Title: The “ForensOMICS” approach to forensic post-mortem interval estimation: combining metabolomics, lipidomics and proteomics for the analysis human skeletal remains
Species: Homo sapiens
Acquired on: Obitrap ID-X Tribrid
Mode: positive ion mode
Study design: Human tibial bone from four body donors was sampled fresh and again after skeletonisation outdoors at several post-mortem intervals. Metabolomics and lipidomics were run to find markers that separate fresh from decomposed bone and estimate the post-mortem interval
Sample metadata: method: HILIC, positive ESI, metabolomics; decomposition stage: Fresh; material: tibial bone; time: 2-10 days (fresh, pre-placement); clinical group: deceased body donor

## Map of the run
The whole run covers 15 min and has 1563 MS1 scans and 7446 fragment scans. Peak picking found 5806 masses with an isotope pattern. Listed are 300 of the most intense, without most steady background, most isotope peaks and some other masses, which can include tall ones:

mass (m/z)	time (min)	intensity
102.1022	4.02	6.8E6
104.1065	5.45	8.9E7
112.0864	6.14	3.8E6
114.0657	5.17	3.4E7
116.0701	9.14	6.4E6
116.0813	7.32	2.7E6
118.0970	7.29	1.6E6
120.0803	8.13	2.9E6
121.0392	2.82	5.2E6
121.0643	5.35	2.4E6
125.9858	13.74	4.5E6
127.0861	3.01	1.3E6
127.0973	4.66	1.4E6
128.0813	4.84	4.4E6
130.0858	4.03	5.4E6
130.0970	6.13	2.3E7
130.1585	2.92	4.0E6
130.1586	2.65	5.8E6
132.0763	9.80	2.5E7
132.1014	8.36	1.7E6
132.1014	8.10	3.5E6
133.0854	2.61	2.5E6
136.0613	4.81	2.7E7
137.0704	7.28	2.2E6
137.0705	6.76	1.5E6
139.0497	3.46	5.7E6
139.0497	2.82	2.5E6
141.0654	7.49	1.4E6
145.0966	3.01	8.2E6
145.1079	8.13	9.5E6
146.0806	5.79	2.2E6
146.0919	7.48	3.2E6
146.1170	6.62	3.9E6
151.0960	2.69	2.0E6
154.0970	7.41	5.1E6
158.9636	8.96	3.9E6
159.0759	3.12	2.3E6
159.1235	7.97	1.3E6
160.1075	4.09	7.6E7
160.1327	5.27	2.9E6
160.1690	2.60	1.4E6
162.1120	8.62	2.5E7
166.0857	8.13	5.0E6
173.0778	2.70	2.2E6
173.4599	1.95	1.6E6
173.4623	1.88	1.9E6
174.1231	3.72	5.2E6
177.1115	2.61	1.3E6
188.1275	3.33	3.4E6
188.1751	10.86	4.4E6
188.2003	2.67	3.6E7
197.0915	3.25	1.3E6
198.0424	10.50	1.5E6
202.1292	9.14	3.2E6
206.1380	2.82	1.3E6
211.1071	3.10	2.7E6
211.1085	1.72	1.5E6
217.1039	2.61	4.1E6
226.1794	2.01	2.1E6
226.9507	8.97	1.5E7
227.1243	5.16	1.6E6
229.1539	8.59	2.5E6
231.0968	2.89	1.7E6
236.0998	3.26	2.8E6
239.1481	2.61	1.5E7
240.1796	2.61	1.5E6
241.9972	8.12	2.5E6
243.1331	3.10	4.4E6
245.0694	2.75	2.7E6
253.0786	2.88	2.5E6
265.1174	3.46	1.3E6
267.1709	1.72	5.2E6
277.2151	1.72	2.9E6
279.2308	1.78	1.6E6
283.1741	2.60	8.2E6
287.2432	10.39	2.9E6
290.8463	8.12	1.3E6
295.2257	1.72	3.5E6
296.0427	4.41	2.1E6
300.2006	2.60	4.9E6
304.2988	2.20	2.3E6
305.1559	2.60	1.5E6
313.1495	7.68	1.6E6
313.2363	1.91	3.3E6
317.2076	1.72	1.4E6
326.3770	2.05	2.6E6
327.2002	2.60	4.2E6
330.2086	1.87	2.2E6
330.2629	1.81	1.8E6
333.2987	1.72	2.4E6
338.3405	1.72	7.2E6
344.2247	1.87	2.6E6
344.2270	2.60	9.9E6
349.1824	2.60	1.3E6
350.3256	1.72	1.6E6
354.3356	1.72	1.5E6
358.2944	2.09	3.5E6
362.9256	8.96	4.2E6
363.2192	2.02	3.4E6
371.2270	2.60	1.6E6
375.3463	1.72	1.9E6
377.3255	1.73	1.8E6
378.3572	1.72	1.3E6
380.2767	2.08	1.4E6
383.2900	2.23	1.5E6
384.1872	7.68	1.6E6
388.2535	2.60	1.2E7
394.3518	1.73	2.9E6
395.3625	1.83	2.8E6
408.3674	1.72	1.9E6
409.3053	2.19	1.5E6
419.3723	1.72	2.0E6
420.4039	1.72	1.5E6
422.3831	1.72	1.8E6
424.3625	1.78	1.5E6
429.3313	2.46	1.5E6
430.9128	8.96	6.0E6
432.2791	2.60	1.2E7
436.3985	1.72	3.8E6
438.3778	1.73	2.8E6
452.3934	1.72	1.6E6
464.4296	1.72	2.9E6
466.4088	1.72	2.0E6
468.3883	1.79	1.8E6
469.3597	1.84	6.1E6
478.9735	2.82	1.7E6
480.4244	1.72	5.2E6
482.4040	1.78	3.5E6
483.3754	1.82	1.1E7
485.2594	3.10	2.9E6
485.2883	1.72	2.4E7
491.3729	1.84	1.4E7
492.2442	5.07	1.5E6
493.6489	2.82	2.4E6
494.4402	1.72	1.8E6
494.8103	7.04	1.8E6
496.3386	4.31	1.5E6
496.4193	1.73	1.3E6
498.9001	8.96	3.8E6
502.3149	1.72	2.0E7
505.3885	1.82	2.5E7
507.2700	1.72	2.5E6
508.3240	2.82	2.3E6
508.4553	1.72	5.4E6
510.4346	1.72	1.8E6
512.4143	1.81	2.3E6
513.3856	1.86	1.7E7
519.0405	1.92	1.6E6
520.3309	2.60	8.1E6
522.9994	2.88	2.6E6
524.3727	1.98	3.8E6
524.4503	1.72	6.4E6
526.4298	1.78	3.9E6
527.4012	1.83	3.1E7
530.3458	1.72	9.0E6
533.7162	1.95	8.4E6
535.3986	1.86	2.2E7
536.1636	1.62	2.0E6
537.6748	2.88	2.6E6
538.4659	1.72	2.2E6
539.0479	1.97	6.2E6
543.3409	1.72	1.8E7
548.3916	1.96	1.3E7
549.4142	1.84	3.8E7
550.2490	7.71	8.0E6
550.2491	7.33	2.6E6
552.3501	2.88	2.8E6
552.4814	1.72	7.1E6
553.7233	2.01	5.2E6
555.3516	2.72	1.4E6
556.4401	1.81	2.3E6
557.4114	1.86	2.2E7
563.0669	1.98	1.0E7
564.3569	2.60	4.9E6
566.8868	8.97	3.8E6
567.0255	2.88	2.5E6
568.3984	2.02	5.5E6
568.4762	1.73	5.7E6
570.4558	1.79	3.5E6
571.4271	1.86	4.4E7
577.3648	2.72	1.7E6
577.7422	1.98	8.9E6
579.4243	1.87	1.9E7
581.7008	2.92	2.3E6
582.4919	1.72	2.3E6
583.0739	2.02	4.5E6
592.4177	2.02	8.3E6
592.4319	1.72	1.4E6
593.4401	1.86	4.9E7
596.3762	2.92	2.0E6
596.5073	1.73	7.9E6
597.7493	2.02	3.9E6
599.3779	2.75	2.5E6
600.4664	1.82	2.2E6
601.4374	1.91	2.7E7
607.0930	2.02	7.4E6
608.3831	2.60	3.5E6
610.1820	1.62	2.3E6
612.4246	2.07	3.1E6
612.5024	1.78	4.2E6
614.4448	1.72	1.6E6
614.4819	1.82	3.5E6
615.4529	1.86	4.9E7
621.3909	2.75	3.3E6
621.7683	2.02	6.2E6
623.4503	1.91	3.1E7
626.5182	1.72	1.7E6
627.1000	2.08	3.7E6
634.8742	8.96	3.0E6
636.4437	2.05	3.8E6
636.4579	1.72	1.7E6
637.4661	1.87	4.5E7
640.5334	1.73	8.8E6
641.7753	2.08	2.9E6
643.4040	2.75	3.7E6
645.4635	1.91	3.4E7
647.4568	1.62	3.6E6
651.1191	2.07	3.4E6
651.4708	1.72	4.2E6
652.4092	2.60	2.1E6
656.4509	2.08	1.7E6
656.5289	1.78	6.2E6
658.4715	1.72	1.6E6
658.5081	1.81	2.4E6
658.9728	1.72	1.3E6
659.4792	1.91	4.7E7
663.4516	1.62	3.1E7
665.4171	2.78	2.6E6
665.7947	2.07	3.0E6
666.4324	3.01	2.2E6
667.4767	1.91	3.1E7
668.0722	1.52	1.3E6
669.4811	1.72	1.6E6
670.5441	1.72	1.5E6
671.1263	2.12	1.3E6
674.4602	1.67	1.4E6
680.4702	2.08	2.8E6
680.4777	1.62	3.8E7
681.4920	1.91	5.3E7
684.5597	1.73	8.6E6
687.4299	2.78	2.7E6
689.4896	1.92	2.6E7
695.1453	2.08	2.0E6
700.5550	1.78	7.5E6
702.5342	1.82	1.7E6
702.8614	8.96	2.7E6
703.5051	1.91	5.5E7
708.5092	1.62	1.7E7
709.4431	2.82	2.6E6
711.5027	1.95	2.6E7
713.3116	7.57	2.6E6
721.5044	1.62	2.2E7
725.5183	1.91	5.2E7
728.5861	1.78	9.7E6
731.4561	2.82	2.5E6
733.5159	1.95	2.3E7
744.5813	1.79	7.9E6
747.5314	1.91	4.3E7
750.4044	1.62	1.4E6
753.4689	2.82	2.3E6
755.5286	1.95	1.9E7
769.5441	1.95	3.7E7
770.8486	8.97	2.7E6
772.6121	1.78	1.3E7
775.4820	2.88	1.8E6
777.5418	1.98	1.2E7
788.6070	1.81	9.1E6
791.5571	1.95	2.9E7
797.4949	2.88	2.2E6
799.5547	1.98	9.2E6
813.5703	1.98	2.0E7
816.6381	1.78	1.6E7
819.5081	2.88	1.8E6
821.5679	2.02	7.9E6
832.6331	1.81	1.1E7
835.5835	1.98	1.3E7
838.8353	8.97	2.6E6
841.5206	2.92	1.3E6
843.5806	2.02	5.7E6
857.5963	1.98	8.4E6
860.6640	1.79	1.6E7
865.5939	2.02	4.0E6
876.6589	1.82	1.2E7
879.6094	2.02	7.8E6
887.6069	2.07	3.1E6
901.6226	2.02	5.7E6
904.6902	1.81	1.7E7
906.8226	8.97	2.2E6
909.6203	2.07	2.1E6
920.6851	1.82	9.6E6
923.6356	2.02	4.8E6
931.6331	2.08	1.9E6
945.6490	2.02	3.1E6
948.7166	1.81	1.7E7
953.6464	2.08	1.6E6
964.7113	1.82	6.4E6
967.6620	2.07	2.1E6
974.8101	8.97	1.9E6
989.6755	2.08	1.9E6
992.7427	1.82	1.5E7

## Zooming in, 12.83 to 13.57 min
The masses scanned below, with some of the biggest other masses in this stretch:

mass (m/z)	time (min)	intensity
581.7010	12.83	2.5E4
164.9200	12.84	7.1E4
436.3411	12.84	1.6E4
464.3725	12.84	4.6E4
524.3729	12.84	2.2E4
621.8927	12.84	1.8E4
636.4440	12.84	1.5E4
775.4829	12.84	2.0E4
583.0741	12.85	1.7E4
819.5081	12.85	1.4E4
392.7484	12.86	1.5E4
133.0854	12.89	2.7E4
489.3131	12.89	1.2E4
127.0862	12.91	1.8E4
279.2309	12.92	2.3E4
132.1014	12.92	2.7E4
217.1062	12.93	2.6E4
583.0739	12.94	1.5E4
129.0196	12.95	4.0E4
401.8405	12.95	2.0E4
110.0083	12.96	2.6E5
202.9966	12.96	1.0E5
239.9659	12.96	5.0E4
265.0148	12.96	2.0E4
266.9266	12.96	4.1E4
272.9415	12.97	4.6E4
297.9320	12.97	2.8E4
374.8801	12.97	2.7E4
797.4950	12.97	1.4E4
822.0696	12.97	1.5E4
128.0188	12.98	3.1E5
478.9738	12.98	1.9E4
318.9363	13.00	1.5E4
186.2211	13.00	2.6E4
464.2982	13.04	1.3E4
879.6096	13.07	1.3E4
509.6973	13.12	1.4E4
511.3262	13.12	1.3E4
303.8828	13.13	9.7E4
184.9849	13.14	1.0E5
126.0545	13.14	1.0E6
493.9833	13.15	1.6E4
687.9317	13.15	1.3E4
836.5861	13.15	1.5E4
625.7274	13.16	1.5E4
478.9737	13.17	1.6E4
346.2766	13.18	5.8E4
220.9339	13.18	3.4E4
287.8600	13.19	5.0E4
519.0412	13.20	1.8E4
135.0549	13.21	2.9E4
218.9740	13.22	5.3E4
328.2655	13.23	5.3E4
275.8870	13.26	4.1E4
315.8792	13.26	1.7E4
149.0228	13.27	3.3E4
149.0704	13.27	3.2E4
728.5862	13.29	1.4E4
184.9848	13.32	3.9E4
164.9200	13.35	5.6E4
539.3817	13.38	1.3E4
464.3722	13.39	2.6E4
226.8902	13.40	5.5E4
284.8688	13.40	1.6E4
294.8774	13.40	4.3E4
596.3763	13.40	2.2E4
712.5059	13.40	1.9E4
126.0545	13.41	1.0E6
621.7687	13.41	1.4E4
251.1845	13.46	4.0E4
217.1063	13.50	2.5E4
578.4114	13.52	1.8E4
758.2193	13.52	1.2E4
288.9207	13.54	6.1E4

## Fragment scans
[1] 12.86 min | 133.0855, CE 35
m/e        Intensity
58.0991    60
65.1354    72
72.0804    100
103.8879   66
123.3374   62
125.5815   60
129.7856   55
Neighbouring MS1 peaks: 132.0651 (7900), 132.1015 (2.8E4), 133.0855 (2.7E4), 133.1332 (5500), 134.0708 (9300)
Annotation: Composition C6H13O3+; not identified further. A better scan would help confirm this. Some main peaks are unassigned, so the spectrum may be mixed.

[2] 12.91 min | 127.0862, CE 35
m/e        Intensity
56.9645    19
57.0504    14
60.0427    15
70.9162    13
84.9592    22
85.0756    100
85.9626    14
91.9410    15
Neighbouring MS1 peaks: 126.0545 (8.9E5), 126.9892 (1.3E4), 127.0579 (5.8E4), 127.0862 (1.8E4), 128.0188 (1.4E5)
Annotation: Composition C6H11N2O+; not identified further. The spectrum may be mixed.

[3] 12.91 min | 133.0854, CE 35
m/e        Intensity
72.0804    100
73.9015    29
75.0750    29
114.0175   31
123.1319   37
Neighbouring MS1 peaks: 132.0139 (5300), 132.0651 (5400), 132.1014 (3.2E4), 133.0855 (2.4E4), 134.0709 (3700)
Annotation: C6H13O3+; most likely C6H12O3 as [M+H]+. No structure assigned. Some main peaks are unassigned, so the spectrum may be mixed.

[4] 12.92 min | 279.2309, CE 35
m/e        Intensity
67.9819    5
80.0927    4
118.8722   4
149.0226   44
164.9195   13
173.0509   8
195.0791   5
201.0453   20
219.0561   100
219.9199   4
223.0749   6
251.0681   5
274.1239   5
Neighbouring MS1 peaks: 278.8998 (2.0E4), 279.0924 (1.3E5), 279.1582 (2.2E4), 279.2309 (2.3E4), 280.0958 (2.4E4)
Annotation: Tentative composition C18H31O2+. This ion alone may not settle the call. Some main peaks are unassigned, so the spectrum may be mixed. The spectrum may be mixed.

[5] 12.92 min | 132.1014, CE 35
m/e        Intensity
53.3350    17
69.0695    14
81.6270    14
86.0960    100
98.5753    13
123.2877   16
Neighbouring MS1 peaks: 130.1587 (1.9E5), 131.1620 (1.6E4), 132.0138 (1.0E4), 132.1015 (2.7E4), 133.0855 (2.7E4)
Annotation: [M+H]+ of C6H13NO2; a weak lead is Isoleucine, CCC(C)C(N)C(=O)O or something close to it. Class: Carboxylic acids and derivatives.
Assigned peaks:
  86.0960: C5H12N+ (loss of CH2O2)
  69.0695: C5H9+ (loss of CH5NO2)

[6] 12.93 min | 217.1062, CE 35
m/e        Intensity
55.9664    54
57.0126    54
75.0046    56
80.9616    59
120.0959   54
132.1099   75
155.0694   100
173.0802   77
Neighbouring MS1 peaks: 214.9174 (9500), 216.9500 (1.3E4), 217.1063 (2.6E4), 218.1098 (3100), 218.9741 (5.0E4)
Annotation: Tentative composition C10H17O5+. A better scan would help confirm this. Some main peaks are unassigned, so the spectrum may be mixed.

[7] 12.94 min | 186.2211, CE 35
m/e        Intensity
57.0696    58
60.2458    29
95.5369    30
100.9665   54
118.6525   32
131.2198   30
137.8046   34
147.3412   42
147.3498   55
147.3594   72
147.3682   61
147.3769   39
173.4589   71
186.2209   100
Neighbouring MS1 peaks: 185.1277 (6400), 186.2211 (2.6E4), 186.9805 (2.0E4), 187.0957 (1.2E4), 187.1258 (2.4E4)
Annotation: Composition C12H28N+; not identified further. Some main peaks are unassigned, so the spectrum may be mixed.

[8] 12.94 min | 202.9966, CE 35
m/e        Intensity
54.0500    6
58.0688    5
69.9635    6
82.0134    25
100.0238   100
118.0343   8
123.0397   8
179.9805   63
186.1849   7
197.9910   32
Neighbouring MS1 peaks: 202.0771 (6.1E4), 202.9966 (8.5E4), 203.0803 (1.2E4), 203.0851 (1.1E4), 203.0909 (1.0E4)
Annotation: Reads as magnesium adduct ion (MgC4H7N2O4S+).

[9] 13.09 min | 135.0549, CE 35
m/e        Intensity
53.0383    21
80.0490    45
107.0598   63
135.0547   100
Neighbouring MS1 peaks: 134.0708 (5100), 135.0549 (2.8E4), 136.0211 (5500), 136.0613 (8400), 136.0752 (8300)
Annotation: Composition C7H7N2O+; not identified further.
Assigned peaks:
  135.0547: C7H7N2O+ (precursor)
  107.0598: C6H7N2+ (loss of CO)
  80.0490: C5H6N+ (loss of C2HNO)
  53.0383: C4H5+ (loss of C3H2N2O)

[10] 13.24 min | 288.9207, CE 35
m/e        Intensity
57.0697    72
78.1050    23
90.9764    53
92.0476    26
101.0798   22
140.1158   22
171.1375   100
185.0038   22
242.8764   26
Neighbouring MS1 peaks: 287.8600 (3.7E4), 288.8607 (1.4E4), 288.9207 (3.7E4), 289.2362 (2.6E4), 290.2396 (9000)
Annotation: No confident match or formula. The spectrum may be mixed.

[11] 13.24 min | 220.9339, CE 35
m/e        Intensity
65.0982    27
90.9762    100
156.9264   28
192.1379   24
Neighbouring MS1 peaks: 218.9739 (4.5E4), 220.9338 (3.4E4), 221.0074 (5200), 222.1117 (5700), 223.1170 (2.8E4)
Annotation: Reads as inorganic or metal-containing ion.

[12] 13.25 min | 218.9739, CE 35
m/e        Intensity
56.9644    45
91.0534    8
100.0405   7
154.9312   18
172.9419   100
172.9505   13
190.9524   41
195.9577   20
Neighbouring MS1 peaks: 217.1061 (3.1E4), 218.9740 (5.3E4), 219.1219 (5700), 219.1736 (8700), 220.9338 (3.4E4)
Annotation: Reads as inorganic or metal-containing ion.

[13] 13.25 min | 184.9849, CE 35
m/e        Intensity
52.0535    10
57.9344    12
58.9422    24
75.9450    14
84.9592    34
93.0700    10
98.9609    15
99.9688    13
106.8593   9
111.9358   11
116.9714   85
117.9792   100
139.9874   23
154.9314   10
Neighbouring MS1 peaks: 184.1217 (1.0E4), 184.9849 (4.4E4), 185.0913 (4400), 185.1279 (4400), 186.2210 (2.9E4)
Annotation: Reads as inorganic or metal-containing ion.

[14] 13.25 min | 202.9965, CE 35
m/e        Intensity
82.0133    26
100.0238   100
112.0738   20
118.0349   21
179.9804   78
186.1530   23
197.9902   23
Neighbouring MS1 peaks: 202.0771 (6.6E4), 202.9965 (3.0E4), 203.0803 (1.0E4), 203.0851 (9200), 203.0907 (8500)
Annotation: Reads as magnesium adduct ion (MgC4H7N2O4S+).

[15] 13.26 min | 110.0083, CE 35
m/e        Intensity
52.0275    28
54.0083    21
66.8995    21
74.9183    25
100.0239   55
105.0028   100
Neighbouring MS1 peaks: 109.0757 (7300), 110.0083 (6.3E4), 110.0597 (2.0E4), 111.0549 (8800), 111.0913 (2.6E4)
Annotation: Reads as magnesium adduct ion (MgC3H4NO2+). A better scan would help confirm this.

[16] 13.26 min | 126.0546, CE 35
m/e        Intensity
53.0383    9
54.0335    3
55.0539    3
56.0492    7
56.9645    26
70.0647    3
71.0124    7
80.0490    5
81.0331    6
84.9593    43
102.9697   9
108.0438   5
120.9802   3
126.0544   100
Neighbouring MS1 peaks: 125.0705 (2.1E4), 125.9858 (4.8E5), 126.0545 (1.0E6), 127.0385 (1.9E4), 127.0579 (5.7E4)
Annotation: C6H8NO2+; most likely C6H7NO2 as [M+H]+. No structure assigned.

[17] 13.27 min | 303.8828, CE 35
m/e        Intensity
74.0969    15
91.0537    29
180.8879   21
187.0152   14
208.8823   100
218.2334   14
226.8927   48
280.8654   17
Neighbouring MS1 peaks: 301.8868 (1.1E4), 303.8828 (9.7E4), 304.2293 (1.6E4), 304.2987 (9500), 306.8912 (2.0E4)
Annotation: Reads as inorganic or metal-containing ion.

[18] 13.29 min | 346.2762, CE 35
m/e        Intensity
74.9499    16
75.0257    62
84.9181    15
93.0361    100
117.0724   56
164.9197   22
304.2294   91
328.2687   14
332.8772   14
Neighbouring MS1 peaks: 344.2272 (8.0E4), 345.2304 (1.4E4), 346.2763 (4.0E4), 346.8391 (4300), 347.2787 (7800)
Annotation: Level 4: C19H39NO2S | [M+H]+.
Assigned peaks:
  304.2294: C16H34NO2S+ (loss of C3H6)
  117.0724: C6H13S+
  93.0361: C3H9OS+
  75.0257: C3H7S+

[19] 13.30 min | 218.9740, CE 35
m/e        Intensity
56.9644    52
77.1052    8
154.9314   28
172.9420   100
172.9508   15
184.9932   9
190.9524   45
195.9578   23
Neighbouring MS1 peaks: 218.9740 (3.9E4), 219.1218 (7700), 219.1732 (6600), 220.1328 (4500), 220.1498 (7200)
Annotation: Reads as inorganic or metal-containing ion.

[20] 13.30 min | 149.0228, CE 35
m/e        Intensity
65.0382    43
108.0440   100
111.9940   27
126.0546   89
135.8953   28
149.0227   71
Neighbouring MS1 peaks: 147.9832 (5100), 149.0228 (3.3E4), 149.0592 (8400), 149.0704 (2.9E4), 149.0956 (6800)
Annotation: Tentative composition C8H5O3+. Possibly formed in the source. Some main peaks are unassigned, so the spectrum may be mixed. The spectrum may be mixed.

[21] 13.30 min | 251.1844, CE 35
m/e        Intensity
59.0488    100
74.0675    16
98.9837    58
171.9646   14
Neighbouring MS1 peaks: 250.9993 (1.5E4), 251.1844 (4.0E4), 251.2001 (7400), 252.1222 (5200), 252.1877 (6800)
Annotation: Composition C12H27O5+; not identified further. A better scan would help confirm this.
Assigned peaks:
  59.0488: C3H7O+
Candidates for C12H26O5 [M+H]+, with the chance of each:
  30% Tetrapropylene glycol, CC(O)COC(C)COC(C)COC(C)CO
  70% other

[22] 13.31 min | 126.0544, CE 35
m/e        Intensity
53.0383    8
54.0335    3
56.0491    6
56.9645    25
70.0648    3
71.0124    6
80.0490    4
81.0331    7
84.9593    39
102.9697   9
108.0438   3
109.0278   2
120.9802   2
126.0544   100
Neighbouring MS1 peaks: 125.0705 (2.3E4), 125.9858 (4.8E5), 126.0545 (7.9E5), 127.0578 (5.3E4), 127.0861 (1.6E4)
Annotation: C6H8NO2+; most likely C6H7NO2 as [M+H]+. No structure assigned.

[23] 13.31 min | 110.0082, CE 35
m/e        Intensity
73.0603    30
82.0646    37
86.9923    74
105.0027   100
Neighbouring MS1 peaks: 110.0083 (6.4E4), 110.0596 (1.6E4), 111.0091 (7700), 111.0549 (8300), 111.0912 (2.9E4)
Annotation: Reads as magnesium adduct ion (MgC3H4NO2+).

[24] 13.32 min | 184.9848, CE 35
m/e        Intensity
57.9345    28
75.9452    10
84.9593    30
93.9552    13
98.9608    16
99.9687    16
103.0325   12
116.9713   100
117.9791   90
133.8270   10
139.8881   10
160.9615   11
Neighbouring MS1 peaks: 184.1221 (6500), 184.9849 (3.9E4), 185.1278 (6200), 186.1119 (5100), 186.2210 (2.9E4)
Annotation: Reads as inorganic or metal-containing ion.

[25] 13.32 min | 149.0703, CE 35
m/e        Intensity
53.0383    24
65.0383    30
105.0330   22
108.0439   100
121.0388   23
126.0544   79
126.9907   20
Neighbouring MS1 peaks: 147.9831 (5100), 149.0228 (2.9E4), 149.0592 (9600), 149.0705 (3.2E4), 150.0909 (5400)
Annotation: Composition C8H9N2O+; not identified further.
Assigned peaks:
  121.0388: C6H5N2O+ (loss of C2H4)
  108.0439: C6H6NO+ (loss of C2H3N)
  105.0330: C7H5O+ (loss of CH4N2)
  65.0383: C5H5+ (loss of C3H4N2O)
  53.0383: C4H5+ (loss of C4H4N2O)

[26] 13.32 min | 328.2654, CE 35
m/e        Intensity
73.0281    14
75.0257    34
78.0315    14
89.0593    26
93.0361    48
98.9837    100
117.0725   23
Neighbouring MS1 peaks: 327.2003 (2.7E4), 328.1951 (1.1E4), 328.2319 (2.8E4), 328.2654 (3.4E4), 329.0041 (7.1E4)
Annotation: Unassigned. The spectrum may be mixed.

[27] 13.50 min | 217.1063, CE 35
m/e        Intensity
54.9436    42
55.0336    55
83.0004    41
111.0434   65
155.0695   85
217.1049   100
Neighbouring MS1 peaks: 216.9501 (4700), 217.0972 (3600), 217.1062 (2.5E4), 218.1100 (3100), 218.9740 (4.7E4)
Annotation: C10H17O5+; most likely C10H16O5 as [M+H]+. No structure assigned. A better scan would help confirm this.
Assigned peaks:
  217.1049: C10H17O5+ (precursor)
  155.0695: C8H11O3+ (loss of C2H6O2)
  111.0434: C6H7O2+

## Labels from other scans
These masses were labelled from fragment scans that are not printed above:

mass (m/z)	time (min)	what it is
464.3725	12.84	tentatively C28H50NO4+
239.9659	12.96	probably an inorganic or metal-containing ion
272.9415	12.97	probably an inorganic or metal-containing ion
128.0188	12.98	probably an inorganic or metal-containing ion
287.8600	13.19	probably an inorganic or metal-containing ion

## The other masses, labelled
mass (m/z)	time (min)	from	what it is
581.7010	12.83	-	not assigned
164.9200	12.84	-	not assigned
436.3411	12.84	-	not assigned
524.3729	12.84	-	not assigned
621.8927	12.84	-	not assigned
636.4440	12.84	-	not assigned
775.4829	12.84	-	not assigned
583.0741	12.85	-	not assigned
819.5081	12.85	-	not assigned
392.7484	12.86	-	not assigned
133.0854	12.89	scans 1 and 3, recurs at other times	probably C6H12O3 [M+H]+ (the spectrum may be mixed) (perhaps background, or a peak's tail)
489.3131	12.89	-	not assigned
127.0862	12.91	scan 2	probably C6H11N2O+ (the spectrum may be mixed)
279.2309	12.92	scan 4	tentatively C18H31O2+ (the spectrum may be mixed)
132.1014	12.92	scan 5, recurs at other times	tentatively Isoleucine or an isomer, C6H13NO2 [M+H]+ (perhaps background, or a peak's tail)
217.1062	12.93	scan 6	tentatively C10H17O5+ (the spectrum may be mixed)
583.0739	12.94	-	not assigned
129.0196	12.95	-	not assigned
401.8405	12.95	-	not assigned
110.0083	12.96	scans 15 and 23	probably a magnesium adduct ion
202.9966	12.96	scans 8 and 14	probably a magnesium adduct ion
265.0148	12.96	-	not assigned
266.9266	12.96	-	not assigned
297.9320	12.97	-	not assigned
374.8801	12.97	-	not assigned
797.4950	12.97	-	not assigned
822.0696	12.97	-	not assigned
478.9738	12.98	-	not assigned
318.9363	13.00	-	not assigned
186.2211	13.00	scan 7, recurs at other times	probably C12H28N+ (the spectrum may be mixed) (perhaps background, or a peak's tail)
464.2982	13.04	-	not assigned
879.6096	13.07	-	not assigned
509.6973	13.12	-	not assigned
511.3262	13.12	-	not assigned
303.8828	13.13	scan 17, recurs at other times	probably an inorganic or metal-containing ion (perhaps background, or a peak's tail)
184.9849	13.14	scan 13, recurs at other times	probably an inorganic or metal-containing ion (perhaps background, or a peak's tail)
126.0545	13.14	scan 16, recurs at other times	probably C6H7NO2 [M+H]+ (perhaps background, or a peak's tail)
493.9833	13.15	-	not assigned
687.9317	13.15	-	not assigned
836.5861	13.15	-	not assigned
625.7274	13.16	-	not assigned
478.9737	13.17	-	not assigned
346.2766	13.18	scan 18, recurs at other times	probably C19H39NO2S [M+H]+ (perhaps background, or a peak's tail)
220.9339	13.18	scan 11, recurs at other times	probably an inorganic or metal-containing ion (perhaps background, or a peak's tail)
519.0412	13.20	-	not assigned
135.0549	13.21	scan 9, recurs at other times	C7H7N2O+ (perhaps background, or a peak's tail)
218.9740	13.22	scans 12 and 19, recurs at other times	probably an inorganic or metal-containing ion (perhaps background, or a peak's tail)
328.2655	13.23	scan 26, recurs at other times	not assigned (perhaps background, or a peak's tail)
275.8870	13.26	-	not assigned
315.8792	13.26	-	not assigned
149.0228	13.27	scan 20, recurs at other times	tentatively C8H5O3+ (the spectrum may be mixed) (perhaps background, or a peak's tail)
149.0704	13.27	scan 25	C8H9N2O+
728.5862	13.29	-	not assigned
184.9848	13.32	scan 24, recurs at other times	probably an inorganic or metal-containing ion (perhaps background, or a peak's tail)
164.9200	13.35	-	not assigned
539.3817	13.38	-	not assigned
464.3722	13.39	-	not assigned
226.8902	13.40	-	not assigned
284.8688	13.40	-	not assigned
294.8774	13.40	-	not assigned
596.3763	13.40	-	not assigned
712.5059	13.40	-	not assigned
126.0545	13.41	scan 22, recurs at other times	probably C6H7NO2 [M+H]+ (perhaps background, or a peak's tail)
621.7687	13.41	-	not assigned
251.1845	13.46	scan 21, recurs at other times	probably C12H27O5+ (perhaps background, or a peak's tail)
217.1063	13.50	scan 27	probably C10H16O5 [M+H]+
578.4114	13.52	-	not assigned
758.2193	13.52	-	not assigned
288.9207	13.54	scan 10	not assigned